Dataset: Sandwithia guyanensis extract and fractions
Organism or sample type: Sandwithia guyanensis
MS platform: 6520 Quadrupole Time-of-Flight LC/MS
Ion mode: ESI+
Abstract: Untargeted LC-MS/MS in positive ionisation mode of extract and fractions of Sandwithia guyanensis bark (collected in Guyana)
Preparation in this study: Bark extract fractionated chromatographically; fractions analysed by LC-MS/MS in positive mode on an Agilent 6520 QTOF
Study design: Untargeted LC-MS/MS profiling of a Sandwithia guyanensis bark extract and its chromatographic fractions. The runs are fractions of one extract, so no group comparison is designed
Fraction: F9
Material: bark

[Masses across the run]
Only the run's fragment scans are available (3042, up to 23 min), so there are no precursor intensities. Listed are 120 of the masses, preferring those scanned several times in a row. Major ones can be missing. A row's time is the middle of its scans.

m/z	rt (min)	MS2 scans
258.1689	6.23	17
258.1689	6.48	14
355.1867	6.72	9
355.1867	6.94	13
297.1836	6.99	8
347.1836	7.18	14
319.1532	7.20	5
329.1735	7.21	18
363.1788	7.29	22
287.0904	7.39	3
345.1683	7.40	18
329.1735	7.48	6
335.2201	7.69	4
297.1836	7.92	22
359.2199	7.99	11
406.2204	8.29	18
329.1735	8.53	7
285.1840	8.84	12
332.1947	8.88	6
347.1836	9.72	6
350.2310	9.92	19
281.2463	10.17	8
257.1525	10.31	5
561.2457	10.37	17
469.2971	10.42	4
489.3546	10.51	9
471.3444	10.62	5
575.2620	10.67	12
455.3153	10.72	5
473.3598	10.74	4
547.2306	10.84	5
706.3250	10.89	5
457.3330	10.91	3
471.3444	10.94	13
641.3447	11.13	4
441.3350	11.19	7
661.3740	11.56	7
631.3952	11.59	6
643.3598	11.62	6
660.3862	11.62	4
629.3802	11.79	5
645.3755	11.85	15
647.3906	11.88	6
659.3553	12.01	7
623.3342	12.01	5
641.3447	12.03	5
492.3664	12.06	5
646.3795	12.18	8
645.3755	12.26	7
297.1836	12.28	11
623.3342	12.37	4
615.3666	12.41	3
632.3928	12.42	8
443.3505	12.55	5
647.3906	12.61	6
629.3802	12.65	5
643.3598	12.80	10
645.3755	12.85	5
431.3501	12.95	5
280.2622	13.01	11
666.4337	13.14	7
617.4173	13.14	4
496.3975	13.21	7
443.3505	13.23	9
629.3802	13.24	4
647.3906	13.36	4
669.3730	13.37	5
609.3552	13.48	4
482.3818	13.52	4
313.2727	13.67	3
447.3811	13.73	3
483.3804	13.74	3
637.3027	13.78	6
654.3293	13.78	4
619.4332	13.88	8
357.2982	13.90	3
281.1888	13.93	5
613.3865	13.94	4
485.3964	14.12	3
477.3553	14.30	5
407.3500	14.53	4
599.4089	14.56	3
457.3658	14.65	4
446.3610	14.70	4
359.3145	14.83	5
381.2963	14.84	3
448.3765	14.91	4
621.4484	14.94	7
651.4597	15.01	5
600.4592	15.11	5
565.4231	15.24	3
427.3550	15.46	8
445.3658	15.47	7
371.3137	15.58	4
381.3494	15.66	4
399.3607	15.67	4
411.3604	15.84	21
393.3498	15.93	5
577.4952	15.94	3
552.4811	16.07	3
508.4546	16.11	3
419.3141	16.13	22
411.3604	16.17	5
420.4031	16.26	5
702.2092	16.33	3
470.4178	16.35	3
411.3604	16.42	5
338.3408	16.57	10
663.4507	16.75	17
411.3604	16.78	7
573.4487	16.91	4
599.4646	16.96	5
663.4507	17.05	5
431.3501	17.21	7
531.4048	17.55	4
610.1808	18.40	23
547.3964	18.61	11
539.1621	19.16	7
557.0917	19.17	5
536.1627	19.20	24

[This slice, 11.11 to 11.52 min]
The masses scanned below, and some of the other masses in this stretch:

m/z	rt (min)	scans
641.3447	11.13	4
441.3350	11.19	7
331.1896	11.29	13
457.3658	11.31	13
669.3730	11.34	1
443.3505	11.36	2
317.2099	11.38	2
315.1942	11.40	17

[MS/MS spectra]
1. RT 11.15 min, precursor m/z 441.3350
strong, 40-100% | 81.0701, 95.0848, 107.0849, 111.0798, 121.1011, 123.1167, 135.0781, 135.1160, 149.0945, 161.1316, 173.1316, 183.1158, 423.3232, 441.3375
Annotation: Ion formula C29H45O3+; adduct and structure open.
Assigned peaks: 441.3375 precursor; 173.1316 C13H17+; 161.1316 C12H17+; 135.1160 C10H15+; 123.1167 C9H15+; 121.1011 C9H13+; 111.0798 C7H11O+; 107.0849 C8H11+; 95.0848 C7H11+; 81.0701 C6H9+

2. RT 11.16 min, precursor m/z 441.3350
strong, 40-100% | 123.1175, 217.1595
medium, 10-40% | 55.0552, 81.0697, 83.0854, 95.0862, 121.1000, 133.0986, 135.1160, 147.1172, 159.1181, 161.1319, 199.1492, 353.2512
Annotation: Ion formula C29H45O3+; adduct and structure open.
Assigned peaks: 217.1595 C15H21O+; 199.1492 C15H19+; 161.1319 C12H17+; 147.1172 C11H15+; 135.1160 C10H15+; 123.1175 C9H15+; 95.0862 C7H11+; 83.0854 C6H11+; 81.0697 C6H9+; 55.0552 C4H7+

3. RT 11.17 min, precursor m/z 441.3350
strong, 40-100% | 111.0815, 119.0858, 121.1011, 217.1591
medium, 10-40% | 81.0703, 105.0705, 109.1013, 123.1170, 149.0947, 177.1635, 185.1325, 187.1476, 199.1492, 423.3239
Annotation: Ion formula C29H45O3+; adduct and structure open.
Assigned peaks: 217.1591 C15H21O+; 199.1492 C15H19+; 187.1476 C14H19+; 185.1325 C14H17+; 177.1635 C13H21+; 123.1170 C9H15+; 121.1011 C9H13+; 119.0858 C9H11+; 109.1013 C8H13+; 105.0705 C8H9+; 81.0703 C6H9+

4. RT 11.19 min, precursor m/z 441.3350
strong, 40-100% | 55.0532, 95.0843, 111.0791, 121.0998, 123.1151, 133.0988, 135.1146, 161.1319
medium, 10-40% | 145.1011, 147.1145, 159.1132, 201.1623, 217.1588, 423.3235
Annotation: Ion formula C29H45O3+; adduct and structure open.

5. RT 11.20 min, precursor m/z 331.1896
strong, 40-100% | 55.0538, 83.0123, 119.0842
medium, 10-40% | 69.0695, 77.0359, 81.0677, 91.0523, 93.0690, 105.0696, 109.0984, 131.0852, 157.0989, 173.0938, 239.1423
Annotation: Ion formula C20H27O4+; adduct and structure open.

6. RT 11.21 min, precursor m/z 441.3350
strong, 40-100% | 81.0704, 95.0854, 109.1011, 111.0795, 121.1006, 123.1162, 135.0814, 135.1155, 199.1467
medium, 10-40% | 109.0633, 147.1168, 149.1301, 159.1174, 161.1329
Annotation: Ion formula C29H45O3+; adduct and structure open.
Assigned peaks: 161.1329 C12H17+; 159.1174 C12H15+; 147.1168 C11H15+; 135.0814 C9H11O+; 123.1162 C9H15+; 121.1006 C9H13+; 111.0795 C7H11O+; 109.1011 C8H13+; 95.0854 C7H11+; 81.0704 C6H9+

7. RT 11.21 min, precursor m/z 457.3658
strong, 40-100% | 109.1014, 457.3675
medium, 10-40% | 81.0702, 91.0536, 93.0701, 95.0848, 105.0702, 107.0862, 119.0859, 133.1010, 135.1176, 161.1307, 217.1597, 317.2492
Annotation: Ion C30H49O3+, likely [M+H]+ of C30H48O3; structure open.
Assigned peaks: 457.3675 precursor; 217.1597 C15H21O+; 135.1176 C10H15+; 133.1010 C10H13+; 119.0859 C9H11+; 109.1014 C8H13+; 107.0862 C8H11+; 105.0702 C8H9+; 95.0848 C7H11+; 93.0701 C7H9+; 91.0536 C7H7+; 81.0702 C6H9+

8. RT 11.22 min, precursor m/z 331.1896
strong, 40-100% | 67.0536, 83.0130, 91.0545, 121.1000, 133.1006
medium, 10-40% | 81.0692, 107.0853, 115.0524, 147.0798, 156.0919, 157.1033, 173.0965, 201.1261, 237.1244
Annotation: Ion formula C20H27O4+; adduct and structure open.
Assigned peaks: 173.0965 C12H13O+; 147.0798 C10H11O+; 133.1006 C10H13+; 107.0853 C8H11+; 91.0545 C7H7+; 83.0130 C4H3O2+; 81.0692 C6H9+; 67.0536 C5H7+

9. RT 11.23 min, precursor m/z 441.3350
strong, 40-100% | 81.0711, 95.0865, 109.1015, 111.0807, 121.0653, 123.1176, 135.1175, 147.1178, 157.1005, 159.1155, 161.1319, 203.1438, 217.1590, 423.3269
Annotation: Ion formula C29H45O3+; adduct and structure open.
Assigned peaks: 423.3269 C29H43O2+; 217.1590 C15H21O+; 203.1438 C14H19O+; 161.1319 C12H17+; 157.1005 C12H13+; 147.1178 C11H15+; 135.1175 C10H15+; 123.1176 C9H15+; 121.0653 C8H9O+; 111.0807 C7H11O+; 109.1015 C8H13+; 95.0865 C7H11+

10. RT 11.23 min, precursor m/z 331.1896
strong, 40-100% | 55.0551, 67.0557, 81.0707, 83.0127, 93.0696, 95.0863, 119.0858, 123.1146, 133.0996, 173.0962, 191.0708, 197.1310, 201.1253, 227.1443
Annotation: Ion formula C20H27O4+; adduct and structure open.
Assigned peaks: 191.0708 C11H11O3+; 173.0962 C12H13O+; 119.0858 C9H11+; 95.0863 C7H11+; 93.0696 C7H9+; 83.0127 C4H3O2+; 81.0707 C6H9+; 55.0551 C4H7+

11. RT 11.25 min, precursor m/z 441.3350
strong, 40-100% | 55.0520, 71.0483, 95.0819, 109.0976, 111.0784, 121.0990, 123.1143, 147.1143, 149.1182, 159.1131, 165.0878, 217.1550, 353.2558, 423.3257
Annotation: Tentative composition C29H45O3+. Some main peaks are unassigned, so the spectrum may be mixed.

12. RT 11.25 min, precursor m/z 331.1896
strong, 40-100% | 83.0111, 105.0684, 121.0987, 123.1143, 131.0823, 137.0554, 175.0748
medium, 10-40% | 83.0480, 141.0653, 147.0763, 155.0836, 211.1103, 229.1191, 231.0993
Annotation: Tentative composition C20H27O4+. Some main peaks are unassigned, so the spectrum may be mixed.

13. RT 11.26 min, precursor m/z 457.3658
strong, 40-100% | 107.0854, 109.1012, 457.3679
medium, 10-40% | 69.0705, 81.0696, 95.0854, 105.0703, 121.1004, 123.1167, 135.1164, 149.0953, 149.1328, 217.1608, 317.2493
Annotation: Ion C30H49O3+, likely [M+H]+ of C30H48O3; structure open.
Possible structures for C30H48O3 [M+H]+ (probability): CC12CCC3C(C)(C)C(O)CCC3(C)C1CCC1C(=CC(=O)C3C(C)(C)C(O)CCC13C)C2 0.06; 2h-ganoderic aldehyde a, CC(=CCCC(C)C1CCC2(C)C3=C(C(=O)CC12C)C1(C)CCC(O)C(C)(C)C1CC3)CO 0.04; not listed 0.90
Assigned peaks: 457.3679 precursor; 149.1328 C11H17+; 149.0953 C10H13O+; 135.1164 C10H15+; 123.1167 C9H15+; 121.1004 C9H13+; 109.1012 C8H13+; 107.0854 C8H11+; 105.0703 C8H9+; 95.0854 C7H11+; 81.0696 C6H9+; 69.0705 C5H9+

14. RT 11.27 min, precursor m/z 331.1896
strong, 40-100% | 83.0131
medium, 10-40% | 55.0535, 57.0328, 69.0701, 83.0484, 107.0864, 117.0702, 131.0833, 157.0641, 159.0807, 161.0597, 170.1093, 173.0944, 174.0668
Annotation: Ion C20H27O4+, likely [M+H]+ of C20H26O4; structure open.
Possible structures for C20H26O4 [M+H]+ (probability): CCc1oc(C(C)c2oc(CC)c(C)c(=O)c2C)c(C)c(=O)c1C (in silico) 0.07; CCC(=O)C1=C(O)C(C)(CC=C(C)C)C2=C(C=CC(C)(C)O2)C1=O 0.06; CC=C(C)C(=O)OC1CCC2Cc3occ(C)c3C3OCC23C1C 0.04; not listed 0.83
Assigned peaks: 174.0668 C11H10O2+•; 170.1093 C13H14+•; 161.0597 C10H9O2+; 159.0807 C11H11O+; 157.0641 C11H9O+; 117.0702 C9H9+; 107.0864 C8H11+; 83.0484 C5H7O+; 83.0131 C4H3O2+; 69.0701 C5H9+; 57.0328 C3H5O+; 55.0535 C4H7+

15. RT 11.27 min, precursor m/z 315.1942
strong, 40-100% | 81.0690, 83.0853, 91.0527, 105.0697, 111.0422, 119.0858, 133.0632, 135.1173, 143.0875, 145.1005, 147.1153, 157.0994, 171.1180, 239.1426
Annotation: Ion formula C20H27O3+; adduct and structure open.
Assigned peaks: 239.1426 C17H19O+; 145.1005 C11H13+; 135.1173 C10H15+; 119.0858 C9H11+; 105.0697 C8H9+; 83.0853 C6H11+; 81.0690 C6H9+

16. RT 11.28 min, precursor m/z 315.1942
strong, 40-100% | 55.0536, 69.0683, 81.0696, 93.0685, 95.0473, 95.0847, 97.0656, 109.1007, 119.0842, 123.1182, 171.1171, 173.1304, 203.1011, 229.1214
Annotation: Ion formula C20H27O3+; adduct and structure open.

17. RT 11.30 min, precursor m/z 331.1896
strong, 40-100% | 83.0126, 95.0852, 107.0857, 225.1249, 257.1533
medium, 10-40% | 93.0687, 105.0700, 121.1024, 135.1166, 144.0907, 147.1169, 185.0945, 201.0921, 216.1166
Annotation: Ion C20H27O4+, likely [M+H]+ of C20H26O4; structure open.
Possible structures for C20H26O4 [M+H]+ (probability): Jolkinolide B, CC1=C2C3OC34CCC3C(C)(C)CCCC3(C)C4C3OC23OC1=O 0.14; not listed 0.86
Assigned peaks: 257.1533 C17H21O2+; 201.0921 C13H13O2+; 147.1169 C11H15+; 135.1166 C10H15+; 107.0857 C8H11+; 105.0700 C8H9+; 95.0852 C7H11+; 83.0126 C4H3O2+

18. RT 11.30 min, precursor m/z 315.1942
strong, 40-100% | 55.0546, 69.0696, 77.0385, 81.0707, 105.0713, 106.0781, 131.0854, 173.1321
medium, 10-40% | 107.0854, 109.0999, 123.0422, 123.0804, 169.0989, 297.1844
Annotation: Ion formula C20H27O3+; adduct and structure open.
Possible structures for C20H26O3 [M+H]+ (probability): 4-Oxoretinoic acid, CC(C=CC1=C(C)C(=O)CCC1(C)C)=CC=CC(C)=CC(=O)O 0.24; Jolkinolide A, CC1=C2C(=CC3C4(C)CCCC(C)(C)C4CCC34OC24)OC1=O 0.09; not listed 0.67
Assigned peaks: 297.1844 C20H25O2+; 173.1321 C13H17+; 131.0854 C10H11+; 123.0804 C8H11O+; 107.0854 C8H11+; 106.0781 C8H10+•; 81.0707 C6H9+; 77.0385 C6H5+; 69.0696 C5H9+; 55.0546 C4H7+

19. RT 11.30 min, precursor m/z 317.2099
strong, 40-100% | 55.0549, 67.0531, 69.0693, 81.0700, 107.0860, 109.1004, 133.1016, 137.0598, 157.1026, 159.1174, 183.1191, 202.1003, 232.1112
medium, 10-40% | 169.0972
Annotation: Ion formula C20H29O3+; adduct and structure open.

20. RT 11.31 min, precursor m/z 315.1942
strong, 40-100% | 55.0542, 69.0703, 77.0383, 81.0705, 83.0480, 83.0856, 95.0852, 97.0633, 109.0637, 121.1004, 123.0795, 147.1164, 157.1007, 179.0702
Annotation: Ion C20H27O3+, likely [M+H]+ of C20H26O3; structure open.
Possible structures for C20H26O3 [M+H]+ (probability): 4-Oxoretinoic acid, CC(C=CC1=C(C)C(=O)CCC1(C)C)=CC=CC(C)=CC(=O)O 0.16; CC1(C)CCCC2(C)C3=C(CCC12)C(=O)C1=C(CC3)C(=O)OC1 0.05; not listed 0.79
Assigned peaks: 179.0702 C10H11O3+; 157.1007 C12H13+; 147.1164 C11H15+; 123.0795 C8H11O+; 121.1004 C9H13+; 95.0852 C7H11+; 83.0856 C6H11+; 81.0705 C6H9+; 77.0383 C6H5+; 69.0703 C5H9+; 55.0542 C4H7+

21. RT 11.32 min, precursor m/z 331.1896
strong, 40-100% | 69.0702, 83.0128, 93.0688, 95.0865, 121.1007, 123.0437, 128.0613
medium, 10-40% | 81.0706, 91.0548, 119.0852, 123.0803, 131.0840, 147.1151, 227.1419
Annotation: Ion formula C20H27O4+; adduct and structure open.
Assigned peaks: 128.0613 C10H8+•; 123.0803 C8H11O+; 123.0437 C7H7O2+; 121.1007 C9H13+; 119.0852 C9H11+; 95.0865 C7H11+; 91.0548 C7H7+; 83.0128 C4H3O2+; 81.0706 C6H9+; 69.0702 C5H9+

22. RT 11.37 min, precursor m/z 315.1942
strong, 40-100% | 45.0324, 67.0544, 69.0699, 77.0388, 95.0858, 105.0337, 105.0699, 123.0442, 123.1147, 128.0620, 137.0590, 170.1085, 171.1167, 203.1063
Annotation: Ion formula C20H27O3+; adduct and structure open.
Assigned peaks: 203.1063 C13H15O2+; 171.1167 C13H15+; 170.1085 C13H14+•; 137.0590 C8H9O2+; 128.0620 C10H8+•; 123.0442 C7H7O2+; 105.0699 C8H9+; 105.0337 C7H5O+; 95.0858 C7H11+; 77.0388 C6H5+; 69.0699 C5H9+; 67.0544 C5H7+

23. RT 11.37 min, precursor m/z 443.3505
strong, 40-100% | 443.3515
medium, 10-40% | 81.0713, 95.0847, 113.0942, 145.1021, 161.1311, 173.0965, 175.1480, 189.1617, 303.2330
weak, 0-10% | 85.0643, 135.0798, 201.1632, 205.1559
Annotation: Ion formula C29H47O3+; adduct and structure open.

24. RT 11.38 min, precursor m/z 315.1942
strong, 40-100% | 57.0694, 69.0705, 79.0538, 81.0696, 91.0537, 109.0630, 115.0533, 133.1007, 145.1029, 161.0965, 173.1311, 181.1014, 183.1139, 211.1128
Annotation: Ion formula C20H27O3+; adduct and structure open.
Assigned peaks: 211.1128 C15H15O+; 181.1014 C14H13+; 161.0965 C11H13O+; 133.1007 C10H13+; 115.0533 C9H7+; 91.0537 C7H7+; 81.0696 C6H9+; 79.0538 C6H7+; 69.0705 C5H9+; 57.0694 C4H9+

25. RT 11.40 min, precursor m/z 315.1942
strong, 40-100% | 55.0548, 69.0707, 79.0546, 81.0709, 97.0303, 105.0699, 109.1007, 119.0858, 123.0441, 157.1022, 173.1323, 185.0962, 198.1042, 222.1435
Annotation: Ion formula C20H27O3+; adduct and structure open.
Assigned peaks: 198.1042 C14H14O+•; 185.0962 C13H13O+; 173.1323 C13H17+; 157.1022 C12H13+; 123.0441 C7H7O2+; 119.0858 C9H11+; 109.1007 C8H13+; 105.0699 C8H9+; 81.0709 C6H9+; 79.0546 C6H7+; 69.0707 C5H9+; 55.0548 C4H7+

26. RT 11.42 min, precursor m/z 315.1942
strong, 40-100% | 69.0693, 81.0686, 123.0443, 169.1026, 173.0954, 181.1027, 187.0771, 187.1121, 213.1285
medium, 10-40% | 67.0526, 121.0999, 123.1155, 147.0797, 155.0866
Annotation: Ion formula C20H27O3+; adduct and structure open.
Possible structures for C20H26O3 [M+H]+ (probability): 4-Oxoretinoic acid, CC(C=CC1=C(C)C(=O)CCC1(C)C)=CC=CC(C)=CC(=O)O 0.24; Jolkinolide A, CC1=C2C(=CC3C4(C)CCCC(C)(C)C4CCC34OC24)OC1=O 0.04; not listed 0.72
Assigned peaks: 187.1121 C13H15O+; 173.0954 C12H13O+; 155.0866 C12H11+; 147.0797 C10H11O+; 123.0443 C7H7O2+; 69.0693 C5H9+

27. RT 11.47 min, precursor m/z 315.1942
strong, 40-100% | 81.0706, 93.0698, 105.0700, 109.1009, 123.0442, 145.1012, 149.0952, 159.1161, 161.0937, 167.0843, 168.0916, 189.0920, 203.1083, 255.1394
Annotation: Ion formula C20H27O3+; adduct and structure open.
Assigned peaks: 189.0920 C12H13O2+; 159.1161 C12H15+; 149.0952 C10H13O+; 145.1012 C11H13+; 123.0442 C7H7O2+; 109.1009 C8H13+; 105.0700 C8H9+; 93.0698 C7H9+; 81.0706 C6H9+

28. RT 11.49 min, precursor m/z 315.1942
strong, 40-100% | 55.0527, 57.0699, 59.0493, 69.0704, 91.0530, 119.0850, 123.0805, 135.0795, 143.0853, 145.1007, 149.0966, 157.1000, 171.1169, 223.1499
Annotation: Ion formula C20H27O3+; adduct and structure open.
Assigned peaks: 171.1169 C13H15+; 149.0966 C10H13O+; 145.1007 C11H13+; 143.0853 C11H11+; 135.0795 C9H11O+; 123.0805 C8H11O+; 119.0850 C9H11+; 69.0704 C5H9+; 59.0493 C3H7O+; 57.0699 C4H9+

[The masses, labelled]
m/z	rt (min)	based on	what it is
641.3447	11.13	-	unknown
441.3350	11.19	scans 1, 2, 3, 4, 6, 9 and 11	C29H45O3+
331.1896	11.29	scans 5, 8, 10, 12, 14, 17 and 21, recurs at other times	probably C20H26O4 [M+H]+ (perhaps background, or a peak's tail)
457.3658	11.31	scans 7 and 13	probably C30H48O3 [M+H]+
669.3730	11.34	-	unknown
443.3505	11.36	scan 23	probably C29H47O3+
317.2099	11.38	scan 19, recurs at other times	probably C20H29O3+ (perhaps background, or a peak's tail)
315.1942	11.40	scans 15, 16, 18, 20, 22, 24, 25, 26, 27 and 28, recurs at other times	probably C20H26O3 [M+H]+ (perhaps background, or a peak's tail)